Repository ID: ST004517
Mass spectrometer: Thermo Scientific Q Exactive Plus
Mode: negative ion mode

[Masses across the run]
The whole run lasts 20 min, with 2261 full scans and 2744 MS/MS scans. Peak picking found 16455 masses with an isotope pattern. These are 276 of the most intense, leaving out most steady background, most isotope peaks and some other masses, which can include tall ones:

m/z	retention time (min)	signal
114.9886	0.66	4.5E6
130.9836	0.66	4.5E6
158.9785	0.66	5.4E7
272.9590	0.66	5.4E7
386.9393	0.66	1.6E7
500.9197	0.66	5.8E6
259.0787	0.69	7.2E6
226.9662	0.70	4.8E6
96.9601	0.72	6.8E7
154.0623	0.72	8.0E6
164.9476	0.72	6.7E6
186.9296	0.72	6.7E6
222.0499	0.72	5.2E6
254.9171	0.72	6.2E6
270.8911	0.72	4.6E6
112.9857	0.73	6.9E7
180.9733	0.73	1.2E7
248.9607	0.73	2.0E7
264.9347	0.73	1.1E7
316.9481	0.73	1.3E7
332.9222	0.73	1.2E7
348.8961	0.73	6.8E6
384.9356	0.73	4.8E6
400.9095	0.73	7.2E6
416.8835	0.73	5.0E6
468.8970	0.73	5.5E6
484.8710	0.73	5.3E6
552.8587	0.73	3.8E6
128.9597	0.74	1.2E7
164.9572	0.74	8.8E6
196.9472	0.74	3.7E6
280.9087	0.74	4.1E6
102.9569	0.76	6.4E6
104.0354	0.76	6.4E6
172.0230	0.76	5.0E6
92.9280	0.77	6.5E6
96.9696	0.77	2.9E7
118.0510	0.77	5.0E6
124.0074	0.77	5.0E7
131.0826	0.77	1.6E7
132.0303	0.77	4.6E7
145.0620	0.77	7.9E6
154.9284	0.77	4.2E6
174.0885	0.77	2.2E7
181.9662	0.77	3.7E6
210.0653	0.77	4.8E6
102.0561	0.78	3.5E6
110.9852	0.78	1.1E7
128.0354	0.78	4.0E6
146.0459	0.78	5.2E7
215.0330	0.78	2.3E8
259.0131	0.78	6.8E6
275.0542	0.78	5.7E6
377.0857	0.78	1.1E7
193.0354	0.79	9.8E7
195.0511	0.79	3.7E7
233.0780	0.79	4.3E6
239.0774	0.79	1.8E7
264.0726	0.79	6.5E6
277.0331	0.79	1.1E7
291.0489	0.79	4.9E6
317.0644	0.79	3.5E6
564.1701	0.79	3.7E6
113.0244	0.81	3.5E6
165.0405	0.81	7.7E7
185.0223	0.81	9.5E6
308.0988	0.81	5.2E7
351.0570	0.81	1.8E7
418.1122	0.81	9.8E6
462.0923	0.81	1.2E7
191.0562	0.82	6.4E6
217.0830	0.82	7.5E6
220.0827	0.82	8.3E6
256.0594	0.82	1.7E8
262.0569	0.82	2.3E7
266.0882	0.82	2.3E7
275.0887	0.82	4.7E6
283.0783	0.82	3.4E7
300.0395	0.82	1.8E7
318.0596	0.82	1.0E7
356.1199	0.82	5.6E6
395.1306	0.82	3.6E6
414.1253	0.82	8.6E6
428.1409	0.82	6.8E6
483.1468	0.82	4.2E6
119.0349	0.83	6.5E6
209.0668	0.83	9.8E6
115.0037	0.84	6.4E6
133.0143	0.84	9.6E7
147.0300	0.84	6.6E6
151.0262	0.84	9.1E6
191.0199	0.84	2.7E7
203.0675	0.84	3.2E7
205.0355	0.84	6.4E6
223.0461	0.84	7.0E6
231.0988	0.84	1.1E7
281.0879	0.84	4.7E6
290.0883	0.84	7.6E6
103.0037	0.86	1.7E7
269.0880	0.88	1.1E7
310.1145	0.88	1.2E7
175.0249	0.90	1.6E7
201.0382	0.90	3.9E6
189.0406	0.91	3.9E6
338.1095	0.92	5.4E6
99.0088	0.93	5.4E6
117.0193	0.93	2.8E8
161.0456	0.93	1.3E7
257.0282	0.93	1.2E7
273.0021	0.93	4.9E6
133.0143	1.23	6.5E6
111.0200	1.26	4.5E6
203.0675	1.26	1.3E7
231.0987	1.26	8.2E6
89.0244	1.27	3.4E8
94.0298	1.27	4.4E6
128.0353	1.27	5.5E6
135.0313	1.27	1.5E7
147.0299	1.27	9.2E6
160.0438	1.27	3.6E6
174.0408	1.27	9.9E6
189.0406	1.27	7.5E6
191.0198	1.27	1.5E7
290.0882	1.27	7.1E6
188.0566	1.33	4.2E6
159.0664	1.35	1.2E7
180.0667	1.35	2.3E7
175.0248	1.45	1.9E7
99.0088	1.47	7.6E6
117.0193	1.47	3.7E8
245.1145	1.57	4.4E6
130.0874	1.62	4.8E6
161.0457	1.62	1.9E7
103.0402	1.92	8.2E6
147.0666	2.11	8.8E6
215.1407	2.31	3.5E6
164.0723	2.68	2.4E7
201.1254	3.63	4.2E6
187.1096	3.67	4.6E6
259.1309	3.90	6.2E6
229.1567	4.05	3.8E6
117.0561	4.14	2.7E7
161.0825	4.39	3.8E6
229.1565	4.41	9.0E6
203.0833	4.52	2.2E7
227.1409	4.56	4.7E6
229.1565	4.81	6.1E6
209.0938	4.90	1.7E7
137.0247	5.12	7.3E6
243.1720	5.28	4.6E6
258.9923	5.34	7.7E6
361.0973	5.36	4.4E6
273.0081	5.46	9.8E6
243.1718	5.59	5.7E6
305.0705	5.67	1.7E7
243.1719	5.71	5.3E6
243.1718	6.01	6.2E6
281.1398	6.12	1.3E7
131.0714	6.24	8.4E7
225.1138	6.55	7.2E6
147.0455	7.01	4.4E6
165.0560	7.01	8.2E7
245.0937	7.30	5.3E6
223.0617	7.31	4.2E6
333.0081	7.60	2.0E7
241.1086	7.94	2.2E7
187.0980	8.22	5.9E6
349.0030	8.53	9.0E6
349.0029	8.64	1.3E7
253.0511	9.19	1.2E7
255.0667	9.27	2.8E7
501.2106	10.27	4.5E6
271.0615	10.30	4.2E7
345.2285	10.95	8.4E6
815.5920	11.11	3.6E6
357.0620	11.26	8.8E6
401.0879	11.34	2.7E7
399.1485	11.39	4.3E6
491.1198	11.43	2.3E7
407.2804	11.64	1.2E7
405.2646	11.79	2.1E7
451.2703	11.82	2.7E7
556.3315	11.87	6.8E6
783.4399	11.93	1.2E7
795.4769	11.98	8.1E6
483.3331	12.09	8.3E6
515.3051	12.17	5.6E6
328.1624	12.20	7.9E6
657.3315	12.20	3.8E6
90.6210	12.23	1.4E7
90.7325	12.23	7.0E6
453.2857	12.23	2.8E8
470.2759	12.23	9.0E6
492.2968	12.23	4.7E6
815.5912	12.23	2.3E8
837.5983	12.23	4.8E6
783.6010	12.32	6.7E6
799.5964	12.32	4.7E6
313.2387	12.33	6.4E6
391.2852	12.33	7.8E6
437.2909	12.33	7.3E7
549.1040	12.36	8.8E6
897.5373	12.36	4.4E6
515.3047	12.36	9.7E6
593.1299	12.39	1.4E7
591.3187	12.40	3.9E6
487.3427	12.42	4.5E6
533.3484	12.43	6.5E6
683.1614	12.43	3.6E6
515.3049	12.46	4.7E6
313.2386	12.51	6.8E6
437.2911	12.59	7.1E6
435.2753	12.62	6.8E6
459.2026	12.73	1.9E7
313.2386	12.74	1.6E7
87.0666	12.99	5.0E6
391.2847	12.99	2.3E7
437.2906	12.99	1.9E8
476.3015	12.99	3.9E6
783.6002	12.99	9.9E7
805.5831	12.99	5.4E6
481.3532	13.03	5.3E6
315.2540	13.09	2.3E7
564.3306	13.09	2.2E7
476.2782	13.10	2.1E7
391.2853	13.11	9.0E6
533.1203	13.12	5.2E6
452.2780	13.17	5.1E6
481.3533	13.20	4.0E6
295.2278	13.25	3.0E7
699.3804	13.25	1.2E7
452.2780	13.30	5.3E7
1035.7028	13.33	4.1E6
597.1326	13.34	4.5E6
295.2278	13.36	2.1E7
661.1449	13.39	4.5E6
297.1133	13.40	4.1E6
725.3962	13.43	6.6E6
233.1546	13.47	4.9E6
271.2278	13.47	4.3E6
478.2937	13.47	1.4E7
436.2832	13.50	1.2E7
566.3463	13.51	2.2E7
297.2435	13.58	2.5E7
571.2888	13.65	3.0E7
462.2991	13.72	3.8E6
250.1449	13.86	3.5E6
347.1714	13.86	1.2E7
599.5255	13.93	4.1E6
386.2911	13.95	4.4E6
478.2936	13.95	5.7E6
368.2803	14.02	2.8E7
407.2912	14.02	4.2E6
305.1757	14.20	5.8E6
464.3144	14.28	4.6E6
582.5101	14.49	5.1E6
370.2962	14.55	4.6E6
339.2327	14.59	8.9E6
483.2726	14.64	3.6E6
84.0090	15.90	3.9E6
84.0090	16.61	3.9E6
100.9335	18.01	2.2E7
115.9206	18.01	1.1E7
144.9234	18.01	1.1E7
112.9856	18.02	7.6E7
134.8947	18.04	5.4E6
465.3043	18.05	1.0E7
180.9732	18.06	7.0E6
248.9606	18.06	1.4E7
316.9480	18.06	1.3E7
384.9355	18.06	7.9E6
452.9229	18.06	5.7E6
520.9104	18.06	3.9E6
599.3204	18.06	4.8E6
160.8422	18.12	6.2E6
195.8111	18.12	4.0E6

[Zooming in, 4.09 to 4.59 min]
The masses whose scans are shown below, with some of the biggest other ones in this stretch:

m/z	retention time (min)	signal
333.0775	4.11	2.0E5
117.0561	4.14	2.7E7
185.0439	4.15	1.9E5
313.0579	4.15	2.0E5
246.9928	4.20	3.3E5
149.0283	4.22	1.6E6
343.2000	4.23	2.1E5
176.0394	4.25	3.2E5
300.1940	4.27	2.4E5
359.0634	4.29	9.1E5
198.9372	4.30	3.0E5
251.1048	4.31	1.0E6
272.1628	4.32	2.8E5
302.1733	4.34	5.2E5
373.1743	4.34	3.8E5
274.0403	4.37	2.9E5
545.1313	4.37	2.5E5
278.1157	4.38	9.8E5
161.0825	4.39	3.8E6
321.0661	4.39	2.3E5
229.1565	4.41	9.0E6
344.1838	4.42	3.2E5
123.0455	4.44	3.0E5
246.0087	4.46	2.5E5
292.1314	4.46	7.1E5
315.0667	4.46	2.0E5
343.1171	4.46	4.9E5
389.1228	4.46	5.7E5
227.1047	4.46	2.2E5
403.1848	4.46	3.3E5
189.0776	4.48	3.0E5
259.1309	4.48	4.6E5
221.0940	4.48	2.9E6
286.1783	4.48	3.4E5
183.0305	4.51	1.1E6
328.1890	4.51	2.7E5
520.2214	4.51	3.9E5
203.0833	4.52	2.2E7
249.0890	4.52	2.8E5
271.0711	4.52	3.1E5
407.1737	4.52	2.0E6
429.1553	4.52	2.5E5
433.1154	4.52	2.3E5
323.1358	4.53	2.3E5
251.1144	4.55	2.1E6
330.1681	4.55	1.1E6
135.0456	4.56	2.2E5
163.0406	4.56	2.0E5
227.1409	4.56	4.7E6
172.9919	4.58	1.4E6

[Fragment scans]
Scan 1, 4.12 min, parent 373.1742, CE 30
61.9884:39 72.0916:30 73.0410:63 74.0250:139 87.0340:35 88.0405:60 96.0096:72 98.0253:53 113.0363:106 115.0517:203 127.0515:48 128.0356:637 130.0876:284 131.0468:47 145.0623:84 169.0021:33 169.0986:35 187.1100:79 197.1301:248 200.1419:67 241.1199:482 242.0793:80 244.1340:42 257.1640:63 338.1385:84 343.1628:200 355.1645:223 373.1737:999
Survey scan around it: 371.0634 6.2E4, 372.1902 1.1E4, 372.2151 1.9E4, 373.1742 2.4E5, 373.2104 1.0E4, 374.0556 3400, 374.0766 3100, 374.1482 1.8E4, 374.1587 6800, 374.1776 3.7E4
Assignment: C15H25N4O7-; most likely C15H26N4O7 as [M-H]-. No structure assigned.
Assigned peaks:
  73.0410 C2H5N2O-
  74.0250 C2H4NO2-
  88.0405 C3H6NO2-
  96.0096 C4H2NO2-
  98.0253 C4H4NO2-
  113.0363 C4H5N2O2-
  115.0517 C4H7N2O2-
  127.0515 C5H7N2O2-
  128.0356 C5H6NO3-
  130.0876 C6H12NO2-
  131.0468 C4H7N2O3-
  145.0623 C5H9N2O3-
  169.0986 C8H13N2O2-
  197.1301 C10H17N2O2-
  241.1199 C11H17N2O4-
  242.0793 C9H12N3O5-
  343.1628 C14H23N4O6- loss of CH2O
  373.1737 C15H25N4O7- (precursor)

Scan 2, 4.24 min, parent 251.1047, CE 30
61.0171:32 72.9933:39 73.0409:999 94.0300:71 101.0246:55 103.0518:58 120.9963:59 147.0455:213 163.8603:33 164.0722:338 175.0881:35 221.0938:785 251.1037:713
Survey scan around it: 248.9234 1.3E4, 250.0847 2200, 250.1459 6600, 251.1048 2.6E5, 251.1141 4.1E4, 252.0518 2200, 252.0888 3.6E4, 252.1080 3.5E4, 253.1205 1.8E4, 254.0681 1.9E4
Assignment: Likely Ser-phe, NC(CO)C(=O)NC(Cc1ccccc1)C(=O)O or a close isomer (C12H16N2O4, [M-H]-).
Assigned peaks:
  73.0409 C2H5N2O-
  94.0300 C5H4NO-
  101.0246 C4H5O3-
  103.0518 C3H7N2O2-
  147.0455 C9H7O2-
  164.0722 C9H10NO2- loss of C3H5NO2
  221.0938 C11H13N2O3- loss of CH2O
  251.1037 C12H15N2O4- (precursor)

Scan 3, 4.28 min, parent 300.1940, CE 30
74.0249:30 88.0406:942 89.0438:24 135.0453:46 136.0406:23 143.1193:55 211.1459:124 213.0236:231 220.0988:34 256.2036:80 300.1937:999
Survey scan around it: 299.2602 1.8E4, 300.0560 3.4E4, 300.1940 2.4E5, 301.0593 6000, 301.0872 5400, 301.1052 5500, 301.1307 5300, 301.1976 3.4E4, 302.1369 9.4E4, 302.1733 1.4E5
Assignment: Best ion formula, uncertain: C14H26N3O4-.
Assigned peaks:
  88.0406 C3H6NO2-
  135.0453 C8H7O2-
  143.1193 C7H15N2O-
  211.1459 C11H19N2O2- loss of C3H7NO2
  256.2036 C13H26N3O2- loss of CO2
  300.1937 C14H26N3O4- (precursor)
Possible structures for C14H27N3O4 [M-H]- (probability):
  Val-Leu-Ala, CC(C)CC(NC(=O)C(N)C(C)C)C(=O)NC(C)C(=O)O (20%)
  Ile-Val-Ala, CCC(C)C(N)C(=O)NC(C(=O)NC(C)C(=O)O)C(C)C (6%)
  Leu-Val-Ala, CC(C)CC(N)C(=O)NC(C(=O)NC(C)C(=O)O)C(C)C (5%)
  not listed (69%)

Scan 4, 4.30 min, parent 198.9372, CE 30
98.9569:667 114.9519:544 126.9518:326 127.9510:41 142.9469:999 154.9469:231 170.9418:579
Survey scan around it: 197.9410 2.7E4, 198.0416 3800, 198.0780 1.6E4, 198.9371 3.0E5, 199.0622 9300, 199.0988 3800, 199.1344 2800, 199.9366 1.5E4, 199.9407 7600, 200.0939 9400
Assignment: Reads as inorganic or metal-containing ion.

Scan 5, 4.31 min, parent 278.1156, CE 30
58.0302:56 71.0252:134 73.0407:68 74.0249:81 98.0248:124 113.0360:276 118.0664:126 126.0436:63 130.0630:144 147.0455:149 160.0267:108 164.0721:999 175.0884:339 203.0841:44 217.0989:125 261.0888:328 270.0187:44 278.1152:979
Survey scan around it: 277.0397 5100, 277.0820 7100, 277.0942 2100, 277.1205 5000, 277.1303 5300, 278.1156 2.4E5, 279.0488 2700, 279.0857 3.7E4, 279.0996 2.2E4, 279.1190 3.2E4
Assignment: The ion is C13H16N3O4-.
Assigned peaks:
  58.0302 C2H4NO-
  71.0252 C2H3N2O-
  73.0407 C2H5N2O-
  74.0249 C2H4NO2-
  98.0248 C4H4NO2-
  113.0360 C4H5N2O2-
  118.0664 C8H8N-
  130.0630 C4H8N3O2-
  147.0455 C9H7O2-
  164.0721 C9H10NO2-
  175.0884 C10H11N2O-
  217.0989 C12H13N2O2- loss of CH3NO2
  261.0888 C13H13N2O4- loss of NH3
  278.1152 C13H16N3O4- (precursor)

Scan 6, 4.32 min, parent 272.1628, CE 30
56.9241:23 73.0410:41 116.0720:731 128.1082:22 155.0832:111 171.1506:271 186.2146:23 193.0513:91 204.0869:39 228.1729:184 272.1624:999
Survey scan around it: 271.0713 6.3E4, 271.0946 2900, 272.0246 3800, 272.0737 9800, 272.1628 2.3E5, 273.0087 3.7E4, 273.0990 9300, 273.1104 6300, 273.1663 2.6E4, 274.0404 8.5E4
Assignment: [M-H]- of C12H23N3O4; a weak lead is Gly-Val-Val, CC(C)C(NC(=O)C(NC(=O)CN)C(C)C)C(=O)O or something close to it.
Assigned peaks:
  73.0410 C2H5N2O-
  116.0720 C5H10NO2-
  155.0832 C7H11N2O2-
  171.1506 C9H19N2O-
  228.1729 C11H22N3O2- loss of CO2
  272.1624 C12H22N3O4- (precursor)

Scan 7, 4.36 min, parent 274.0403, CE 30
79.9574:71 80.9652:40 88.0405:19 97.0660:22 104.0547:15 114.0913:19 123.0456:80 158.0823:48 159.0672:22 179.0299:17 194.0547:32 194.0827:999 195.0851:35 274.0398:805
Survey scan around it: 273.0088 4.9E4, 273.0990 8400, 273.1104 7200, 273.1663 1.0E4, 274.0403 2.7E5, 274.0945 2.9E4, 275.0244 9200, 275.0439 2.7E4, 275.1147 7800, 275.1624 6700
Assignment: C10H12NO6S-; most likely C10H13NO6S as [M-H]-. No structure assigned.
Assigned peaks:
  80.9652 HO3S-
  123.0456 C7H7O2-
  158.0823 C7H12NO3-
  194.0827 C10H12NO3- loss of SO3
  274.0398 C10H12NO6S- (precursor)

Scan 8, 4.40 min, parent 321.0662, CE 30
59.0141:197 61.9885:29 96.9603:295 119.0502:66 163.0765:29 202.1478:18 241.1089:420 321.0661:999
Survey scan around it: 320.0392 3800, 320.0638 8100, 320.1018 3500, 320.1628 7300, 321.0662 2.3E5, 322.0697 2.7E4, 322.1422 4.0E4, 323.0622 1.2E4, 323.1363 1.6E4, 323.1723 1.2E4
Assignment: C12H17O8S-; most likely C12H18O8S as [M-H]-. No structure assigned.
Assigned peaks:
  59.0141 C2H3O2-
  96.9603 HO4S-
  119.0502 C8H7O-
  163.0765 C10H11O2-
  241.1089 C12H17O5- loss of SO3
  321.0661 C12H17O8S- (precursor)

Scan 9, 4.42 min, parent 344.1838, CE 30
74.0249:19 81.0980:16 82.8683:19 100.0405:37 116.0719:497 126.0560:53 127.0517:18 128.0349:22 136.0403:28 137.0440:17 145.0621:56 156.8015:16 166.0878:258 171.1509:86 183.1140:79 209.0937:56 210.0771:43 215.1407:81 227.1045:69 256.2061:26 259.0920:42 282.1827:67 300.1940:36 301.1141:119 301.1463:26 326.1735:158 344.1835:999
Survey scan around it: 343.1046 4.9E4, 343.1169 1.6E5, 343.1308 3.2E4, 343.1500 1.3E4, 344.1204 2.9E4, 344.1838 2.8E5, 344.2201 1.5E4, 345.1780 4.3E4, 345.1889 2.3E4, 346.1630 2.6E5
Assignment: C15H26N3O6-; most likely C15H27N3O6 as [M-H]-. No structure assigned. Likely class: Polypeptides.
Assigned peaks:
  100.0405 C4H6NO2-
  116.0719 C5H10NO2-
  126.0560 C6H8NO2-
  128.0349 C5H6NO3-
  136.0403 C7H6NO2-
  145.0621 C5H9N2O3-
  166.0878 C9H12NO2-
  171.1509 C9H19N2O-
  183.1140 C9H15N2O2-
  209.0937 C10H13N2O3-
  210.0771 C10H12NO4-
  215.1407 C10H19N2O3-
  227.1045 C10H15N2O4-
  282.1827 C14H24N3O3- loss of CH2O3
  300.1940 C14H26N3O4- loss of CO2
  326.1735 C15H24N3O5- loss of H2O
  344.1835 C15H26N3O6- (precursor)
Possible structures for C15H27N3O6 [M-H]- (probability):
  Glu-Val-Val, CC(C)C(NC(=O)C(NC(=O)C(N)CCC(=O)O)C(C)C)C(=O)O (50%)
  not listed (50%)

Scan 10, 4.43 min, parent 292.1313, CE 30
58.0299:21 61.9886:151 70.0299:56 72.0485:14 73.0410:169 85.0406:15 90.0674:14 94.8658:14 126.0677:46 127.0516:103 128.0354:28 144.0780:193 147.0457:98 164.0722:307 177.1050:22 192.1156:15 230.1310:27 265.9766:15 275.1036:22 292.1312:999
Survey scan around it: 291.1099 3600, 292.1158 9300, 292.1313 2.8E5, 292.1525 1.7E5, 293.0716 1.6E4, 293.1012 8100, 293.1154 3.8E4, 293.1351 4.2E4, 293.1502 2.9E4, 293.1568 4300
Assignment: The ion is C14H18N3O4-.
Assigned peaks:
  58.0299 C2H4NO-
  70.0299 C3H4NO-
  73.0410 C2H5N2O-
  85.0406 C3H5N2O-
  126.0677 C5H8N3O-
  127.0516 C5H7N2O2-
  128.0354 C5H6NO3-
  144.0780 C5H10N3O2-
  147.0457 C9H7O2-
  164.0722 C9H10NO2-
  230.1310 C13H16N3O- loss of CH2O3
  275.1036 C14H15N2O4- loss of NH3
  292.1312 C14H18N3O4- (precursor)

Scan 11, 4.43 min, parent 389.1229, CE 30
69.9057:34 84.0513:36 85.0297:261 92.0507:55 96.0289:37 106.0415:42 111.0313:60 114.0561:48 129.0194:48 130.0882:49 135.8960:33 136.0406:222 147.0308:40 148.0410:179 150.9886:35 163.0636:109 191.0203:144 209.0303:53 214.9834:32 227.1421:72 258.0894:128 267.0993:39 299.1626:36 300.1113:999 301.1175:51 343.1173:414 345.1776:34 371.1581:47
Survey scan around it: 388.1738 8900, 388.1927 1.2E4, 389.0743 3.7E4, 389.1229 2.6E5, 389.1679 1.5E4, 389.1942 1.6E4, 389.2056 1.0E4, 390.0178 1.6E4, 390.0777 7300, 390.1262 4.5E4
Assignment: The ion is C16H17N6O6-. Another ion of the same compound would help confirm this.
Assigned peaks:
  85.0297 C4H5O2-
  92.0507 C6H6N-
  106.0415 C5H4N3-
  114.0561 C5H8NO2-
  129.0194 C5H5O4-
  130.0882 C6H12NO2-
  136.0406 C7H6NO2-
  148.0410 C8H6NO2-
  163.0636 C9H9NO2-•
  258.0894 C13H12N3O3-
  300.1113 C14H14N5O3- loss of C2H3NO3
  343.1173 C15H15N6O4- loss of CH2O2

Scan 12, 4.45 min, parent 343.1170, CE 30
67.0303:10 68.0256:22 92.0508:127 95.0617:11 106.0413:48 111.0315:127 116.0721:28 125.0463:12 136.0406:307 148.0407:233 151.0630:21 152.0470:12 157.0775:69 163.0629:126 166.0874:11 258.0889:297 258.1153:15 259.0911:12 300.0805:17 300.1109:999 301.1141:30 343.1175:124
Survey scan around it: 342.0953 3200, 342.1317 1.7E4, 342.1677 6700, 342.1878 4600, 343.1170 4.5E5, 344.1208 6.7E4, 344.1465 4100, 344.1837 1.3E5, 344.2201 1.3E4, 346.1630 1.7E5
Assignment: Comes out with scan 11, which has this ion among its fragments, so it may be a piece broken off in the ion source. Going by this scan only: Tentatively Nc1nc2c(c(=O)[nH]1)N(C=O)C(CNc1ccc(C(=O)O)cc1)CN2 (C15H16N6O4, [M-H]-).
Assigned peaks:
  92.0508 C6H6N-
  106.0413 C5H4N3-
  136.0406 C7H6NO2-
  148.0407 C8H6NO2-
  157.0775 C10H9N2-
  163.0629 C7H7N4O-
  258.0889 C13H12N3O3- loss of C2H3N3O
  300.1109 C14H14N5O3- loss of HNCO
  343.1175 C15H15N6O4- (precursor)
Possible structures for C15H16N6O4 [M-H]- (probability):
  Nc1nc2c(c(=O)[nH]1)N(C=O)C(CNc1ccc(C(=O)O)cc1)CN2 (53%)
  Nc1nc2c(c(=O)[nH]1)NC(CN(C=O)c1ccc(C(=O)O)cc1)CN2 (4%)
  not listed (43%)

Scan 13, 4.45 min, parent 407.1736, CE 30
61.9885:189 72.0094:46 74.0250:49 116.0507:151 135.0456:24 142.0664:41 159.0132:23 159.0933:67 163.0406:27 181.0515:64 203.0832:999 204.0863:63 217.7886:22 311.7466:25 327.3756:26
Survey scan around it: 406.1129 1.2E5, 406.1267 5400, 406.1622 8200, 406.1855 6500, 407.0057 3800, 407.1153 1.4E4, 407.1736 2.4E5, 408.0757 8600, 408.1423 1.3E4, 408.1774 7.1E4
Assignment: The ion is C22H23N4O4-.
Assigned peaks:
  72.0094 C2H2NO2-
  74.0250 C2H4NO2-
  116.0507 C8H6N-
  142.0664 C10H8N-
  159.0933 C10H11N2-
  203.0832 C11H11N2O2-

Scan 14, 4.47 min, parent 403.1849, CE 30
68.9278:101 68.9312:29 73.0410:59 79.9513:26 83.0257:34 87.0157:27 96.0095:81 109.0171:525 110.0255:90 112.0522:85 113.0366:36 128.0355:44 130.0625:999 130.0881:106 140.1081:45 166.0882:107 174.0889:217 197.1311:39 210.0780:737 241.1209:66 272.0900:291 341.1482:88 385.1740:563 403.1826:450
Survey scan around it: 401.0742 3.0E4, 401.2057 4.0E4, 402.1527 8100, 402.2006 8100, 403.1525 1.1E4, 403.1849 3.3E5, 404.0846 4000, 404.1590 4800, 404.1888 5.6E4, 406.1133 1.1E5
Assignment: Best ion formula, uncertain: C16H27N4O8-. A better scan would help confirm this.
Assigned peaks:
  73.0410 C2H5N2O-
  96.0095 C4H2NO2-
  109.0171 C5H3NO2-•
  110.0255 C5H4NO2-
  112.0522 C4H6N3O-
  128.0355 C5H6NO3-
  130.0625 C4H8N3O2-
  130.0881 C6H12NO2-
  140.1081 C8H14NO-
  166.0882 C9H12NO2-
  174.0889 C6H12N3O3-
  210.0780 C10H12NO4-
  385.1740 C16H25N4O7- loss of H2O
  403.1826 C16H27N4O8- (precursor)

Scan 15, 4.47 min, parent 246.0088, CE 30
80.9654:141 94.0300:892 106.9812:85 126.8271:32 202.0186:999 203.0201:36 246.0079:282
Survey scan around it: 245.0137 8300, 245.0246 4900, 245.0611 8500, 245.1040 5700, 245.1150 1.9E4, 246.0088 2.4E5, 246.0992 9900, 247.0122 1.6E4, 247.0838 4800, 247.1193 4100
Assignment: C8H8NO6S-; most likely C8H9NO6S as [M-H]-. No structure assigned.
Assigned peaks:
  80.9654 HO3S-
  94.0300 C5H4NO-
  106.9812 C2H3O3S-
  202.0186 C7H8NO4S- loss of CO2
  246.0079 C8H8NO6S- (precursor)

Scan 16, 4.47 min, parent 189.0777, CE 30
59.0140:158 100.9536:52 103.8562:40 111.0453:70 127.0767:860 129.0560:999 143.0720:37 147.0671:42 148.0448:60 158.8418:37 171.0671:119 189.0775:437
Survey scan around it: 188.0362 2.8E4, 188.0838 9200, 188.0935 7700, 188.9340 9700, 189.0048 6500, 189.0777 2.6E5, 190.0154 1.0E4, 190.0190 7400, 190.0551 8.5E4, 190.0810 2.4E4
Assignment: The ion is C8H13O5-.
Assigned peaks:
  59.0140 C2H3O2-
  111.0453 C6H7O2- loss of C2H6O3
  127.0767 C7H11O2- loss of CH2O3
  129.0560 C6H9O3- loss of C2H4O2
  147.0671 C6H11O4- loss of C2H2O
  171.0671 C8H11O4- loss of H2O
  189.0775 C8H13O5- (precursor)

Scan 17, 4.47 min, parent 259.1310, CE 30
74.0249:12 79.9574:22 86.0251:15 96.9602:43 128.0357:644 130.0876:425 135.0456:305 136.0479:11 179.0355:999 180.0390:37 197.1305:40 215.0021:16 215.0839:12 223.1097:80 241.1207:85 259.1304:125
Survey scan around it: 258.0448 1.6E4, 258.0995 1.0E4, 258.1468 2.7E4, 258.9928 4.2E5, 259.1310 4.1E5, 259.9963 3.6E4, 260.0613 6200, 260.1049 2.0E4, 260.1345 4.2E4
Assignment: The ion is C11H19N2O5-. Likely class: Carboxylic acids and derivatives. The spectrum may be mixed.
Assigned peaks:
  128.0357 C5H6NO3-
  130.0876 C6H12NO2-
  135.0456 C8H7O2-
  197.1305 C10H17N2O2- loss of CH2O3
  223.1097 C11H15N2O3- loss of 2 H2O
  241.1207 C11H17N2O4- loss of H2O
  259.1304 C11H19N2O5- (precursor)

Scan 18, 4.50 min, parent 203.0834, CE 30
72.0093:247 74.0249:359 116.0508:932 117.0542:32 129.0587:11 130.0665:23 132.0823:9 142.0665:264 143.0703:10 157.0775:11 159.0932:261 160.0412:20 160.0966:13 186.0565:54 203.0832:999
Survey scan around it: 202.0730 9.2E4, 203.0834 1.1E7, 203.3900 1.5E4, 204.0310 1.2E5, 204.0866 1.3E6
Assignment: Level 2: Tryptophan | C11H12N2O2 | [M-H]- | NC(Cc1c[nH]c2ccccc12)C(=O)O.
Assigned peaks:
  72.0093 C2H2NO2-
  74.0249 C2H4NO2- glycinate
  116.0508 C8H6N- from *c1c[nH]c2ccccc12
  130.0665 C9H8N- from *Cc1c[nH]c2ccccc12
  132.0823 C9H10N- loss of C2HNO2
  142.0665 C10H8N- loss of CH3NO2
  157.0775 C10H9N2- loss of CH2O2
  159.0932 C10H11N2- loss of CO2
  186.0565 C11H8NO2- loss of NH3
  203.0832 C11H11N2O2- (precursor)

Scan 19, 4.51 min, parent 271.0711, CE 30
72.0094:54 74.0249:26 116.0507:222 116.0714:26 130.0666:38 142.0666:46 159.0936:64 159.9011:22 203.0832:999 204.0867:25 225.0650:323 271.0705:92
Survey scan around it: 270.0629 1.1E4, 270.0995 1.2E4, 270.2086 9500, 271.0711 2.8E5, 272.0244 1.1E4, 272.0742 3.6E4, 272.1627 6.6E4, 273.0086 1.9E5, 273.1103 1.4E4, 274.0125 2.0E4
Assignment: Appears at about the same time as scan 18, and together they fit one molecule, C11H12N2O2, as [M-H]- there and [M-H+HCOONa]- here. So this ion is probably C12H12N2NaO4-.
Assigned peaks:
  72.0094 C2H2NO2-
  116.0507 C8H6N-
  142.0666 C10H8N-
  159.0936 C10H11N2-
  203.0832 C11H11N2O2- loss of CHNaO2
  225.0650 C11H10N2NaO2- loss of CH2O2
  271.0705 C12H12N2NaO4- (precursor)

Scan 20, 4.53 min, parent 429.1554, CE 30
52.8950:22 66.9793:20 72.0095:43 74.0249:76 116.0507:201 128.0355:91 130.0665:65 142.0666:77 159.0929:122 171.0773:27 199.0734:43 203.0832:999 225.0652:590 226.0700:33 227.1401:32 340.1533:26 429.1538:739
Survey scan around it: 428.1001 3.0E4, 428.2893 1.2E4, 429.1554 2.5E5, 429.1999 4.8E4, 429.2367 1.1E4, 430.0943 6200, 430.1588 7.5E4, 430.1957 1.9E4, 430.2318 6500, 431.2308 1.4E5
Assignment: Elutes with scan 18, and together they fit one molecule, C11H12N2O2, as [M-H]- there and [2M+Na-2H]- here. The ion is then C22H22N4NaO4-.
Assigned peaks:
  72.0095 C2H2NO2-
  74.0249 C2H4NO2-
  116.0507 C8H6N-
  128.0355 C5H6NO3-
  130.0665 C9H8N-
  142.0666 C10H8N-
  159.0929 C10H11N2-
  225.0652 C11H10N2NaO2-
  429.1538 C22H22N4NaO4- (precursor)

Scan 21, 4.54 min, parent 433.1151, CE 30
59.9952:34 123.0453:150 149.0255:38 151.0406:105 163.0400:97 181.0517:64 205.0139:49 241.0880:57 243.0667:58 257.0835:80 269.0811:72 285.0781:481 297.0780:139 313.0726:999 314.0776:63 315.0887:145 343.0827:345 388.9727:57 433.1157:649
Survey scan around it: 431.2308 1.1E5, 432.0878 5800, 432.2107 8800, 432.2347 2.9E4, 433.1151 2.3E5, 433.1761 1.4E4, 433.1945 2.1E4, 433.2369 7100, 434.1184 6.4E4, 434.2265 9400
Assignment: C21H21O10-; most likely C21H22O10 as [M-H]-. No structure assigned.
Assigned peaks:
  123.0453 C7H7O2-
  151.0406 C8H7O3-
  163.0400 C9H7O3-
  181.0517 C9H9O4-
  241.0880 C15H13O3-
  243.0667 C14H11O4-
  257.0835 C15H13O4-
  269.0811 C16H13O4-
  285.0781 C16H13O5-
  297.0780 C17H13O5-
  313.0726 C17H13O6-
  315.0887 C17H15O6-
  343.0827 C18H15O7- loss of C3H6O3
  433.1157 C21H21O10- (precursor)

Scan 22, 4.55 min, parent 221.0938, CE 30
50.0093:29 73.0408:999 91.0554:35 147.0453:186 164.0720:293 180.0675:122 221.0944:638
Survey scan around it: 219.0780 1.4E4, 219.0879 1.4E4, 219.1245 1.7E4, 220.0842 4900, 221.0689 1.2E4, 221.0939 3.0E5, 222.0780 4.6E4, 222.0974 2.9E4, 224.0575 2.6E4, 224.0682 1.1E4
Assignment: [M-H]- of C11H14N2O3: Glycyl-phenylalanine, NCC(=O)NC(Cc1ccccc1)C(=O)O, or an isomer much like it.
Assigned peaks:
  73.0408 C2H5N2O-
  147.0453 C9H7O2- loss of C2H6N2O
  164.0720 C9H10NO2- loss of C2H3NO
  180.0675 C9H10NO3- loss of C2H3N
  221.0944 C11H13N2O3- (precursor)

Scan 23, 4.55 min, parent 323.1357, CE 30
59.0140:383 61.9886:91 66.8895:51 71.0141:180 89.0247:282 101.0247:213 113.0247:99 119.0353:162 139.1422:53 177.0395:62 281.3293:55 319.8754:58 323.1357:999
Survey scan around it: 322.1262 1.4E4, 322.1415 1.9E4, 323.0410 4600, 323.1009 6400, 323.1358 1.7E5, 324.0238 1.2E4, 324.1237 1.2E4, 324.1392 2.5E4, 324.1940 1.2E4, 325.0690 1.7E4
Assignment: The ion is C13H23O9-.
Assigned peaks:
  59.0140 C2H3O2-
  71.0141 C3H3O2-
  89.0247 C3H5O3-
  101.0247 C4H5O3-
  113.0247 C5H5O3-
  119.0353 C4H7O4-
  323.1357 C13H23O9- (precursor)

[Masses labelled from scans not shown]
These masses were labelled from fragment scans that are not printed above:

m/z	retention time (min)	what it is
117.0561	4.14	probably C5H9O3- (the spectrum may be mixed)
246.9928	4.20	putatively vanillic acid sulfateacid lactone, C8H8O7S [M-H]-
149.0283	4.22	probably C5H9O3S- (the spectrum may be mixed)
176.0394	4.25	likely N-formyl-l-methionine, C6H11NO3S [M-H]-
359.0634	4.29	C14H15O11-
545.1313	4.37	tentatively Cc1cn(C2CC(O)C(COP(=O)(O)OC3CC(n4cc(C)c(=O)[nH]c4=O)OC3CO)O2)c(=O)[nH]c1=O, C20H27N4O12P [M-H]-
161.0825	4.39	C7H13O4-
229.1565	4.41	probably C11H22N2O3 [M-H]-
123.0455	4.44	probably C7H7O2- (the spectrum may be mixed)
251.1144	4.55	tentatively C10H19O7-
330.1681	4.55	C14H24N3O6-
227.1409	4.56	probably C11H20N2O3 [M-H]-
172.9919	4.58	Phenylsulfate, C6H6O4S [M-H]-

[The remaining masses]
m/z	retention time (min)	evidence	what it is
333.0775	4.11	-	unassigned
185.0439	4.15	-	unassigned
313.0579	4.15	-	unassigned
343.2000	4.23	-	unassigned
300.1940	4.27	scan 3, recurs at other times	tentatively C14H26N3O4- (perhaps background, or a peak's tail)
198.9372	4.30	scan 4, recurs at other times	probably an inorganic or metal-containing ion (perhaps background, or a peak's tail)
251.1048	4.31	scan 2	likely Ser-phe or an isomer, C12H16N2O4 [M-H]-
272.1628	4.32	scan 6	tentatively Gly-Val-Val or an isomer, C12H23N3O4 [M-H]-
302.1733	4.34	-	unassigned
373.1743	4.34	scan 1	probably C15H26N4O7 [M-H]-
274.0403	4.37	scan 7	probably C10H13NO6S [M-H]-
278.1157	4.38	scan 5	C13H16N3O4-
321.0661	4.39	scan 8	probably C12H18O8S [M-H]-
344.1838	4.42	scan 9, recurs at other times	probably C15H27N3O6 [M-H]- (perhaps background, or a peak's tail)
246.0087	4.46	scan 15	probably C8H9NO6S [M-H]-
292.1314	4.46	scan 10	C14H18N3O4-
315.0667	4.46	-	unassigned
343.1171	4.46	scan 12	tentatively Nc1nc2c(c(=O)[nH]1)N(C=O)C(CNc1ccc(C(=O)O)cc1)CN2, C15H16N6O4 [M-H]-
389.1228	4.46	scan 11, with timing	probably [M+HCOO]- of the molecule that gives 343.1171 (C15H16N6O4)
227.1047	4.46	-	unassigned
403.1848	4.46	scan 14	tentatively C16H27N4O8-
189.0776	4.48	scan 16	C8H13O5-
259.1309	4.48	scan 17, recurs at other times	C11H19N2O5- (the spectrum may be mixed) (perhaps background, or a peak's tail)
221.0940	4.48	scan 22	Glycyl-phenylalanine or an isomer, C11H14N2O3 [M-H]-
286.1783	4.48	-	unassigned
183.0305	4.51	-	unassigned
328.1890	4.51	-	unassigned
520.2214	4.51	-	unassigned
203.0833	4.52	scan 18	putatively Tryptophan, C11H12N2O2 [M-H]-
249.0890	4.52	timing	probably [M+HCOO]- of the molecule that gives 203.0833 (putatively Tryptophan)
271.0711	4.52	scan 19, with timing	probably [M-H+HCOONa]- of the molecule that gives 203.0833 (putatively Tryptophan)
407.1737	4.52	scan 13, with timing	probably [2M-H]- of the molecule that gives 203.0833 (putatively Tryptophan)
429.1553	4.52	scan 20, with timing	probably [2M+Na-2H]- of the molecule that gives 203.0833 (putatively Tryptophan)
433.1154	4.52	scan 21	probably C21H22O10 [M-H]-
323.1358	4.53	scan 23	C13H23O9-
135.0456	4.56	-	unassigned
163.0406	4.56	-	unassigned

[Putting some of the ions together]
- At 4.46 min, 2 masses probably come from one molecule, tentatively Nc1nc2c(c(=O)[nH]1)N(C=O)C(CNc1ccc(C(=O)O)cc1)CN2 (C15H16N6O4): 343.1171 [M-H]- and 389.1228 [M+HCOO]-.
- At 4.52 min, 5 masses probably come from one molecule, putatively Tryptophan (C11H12N2O2): 203.0833 [M-H]-, 249.0890 [M+HCOO]-, 271.0711 [M-H+HCOONa]-, 407.1737 [2M-H]- and 429.1553 [2M+Na-2H]-.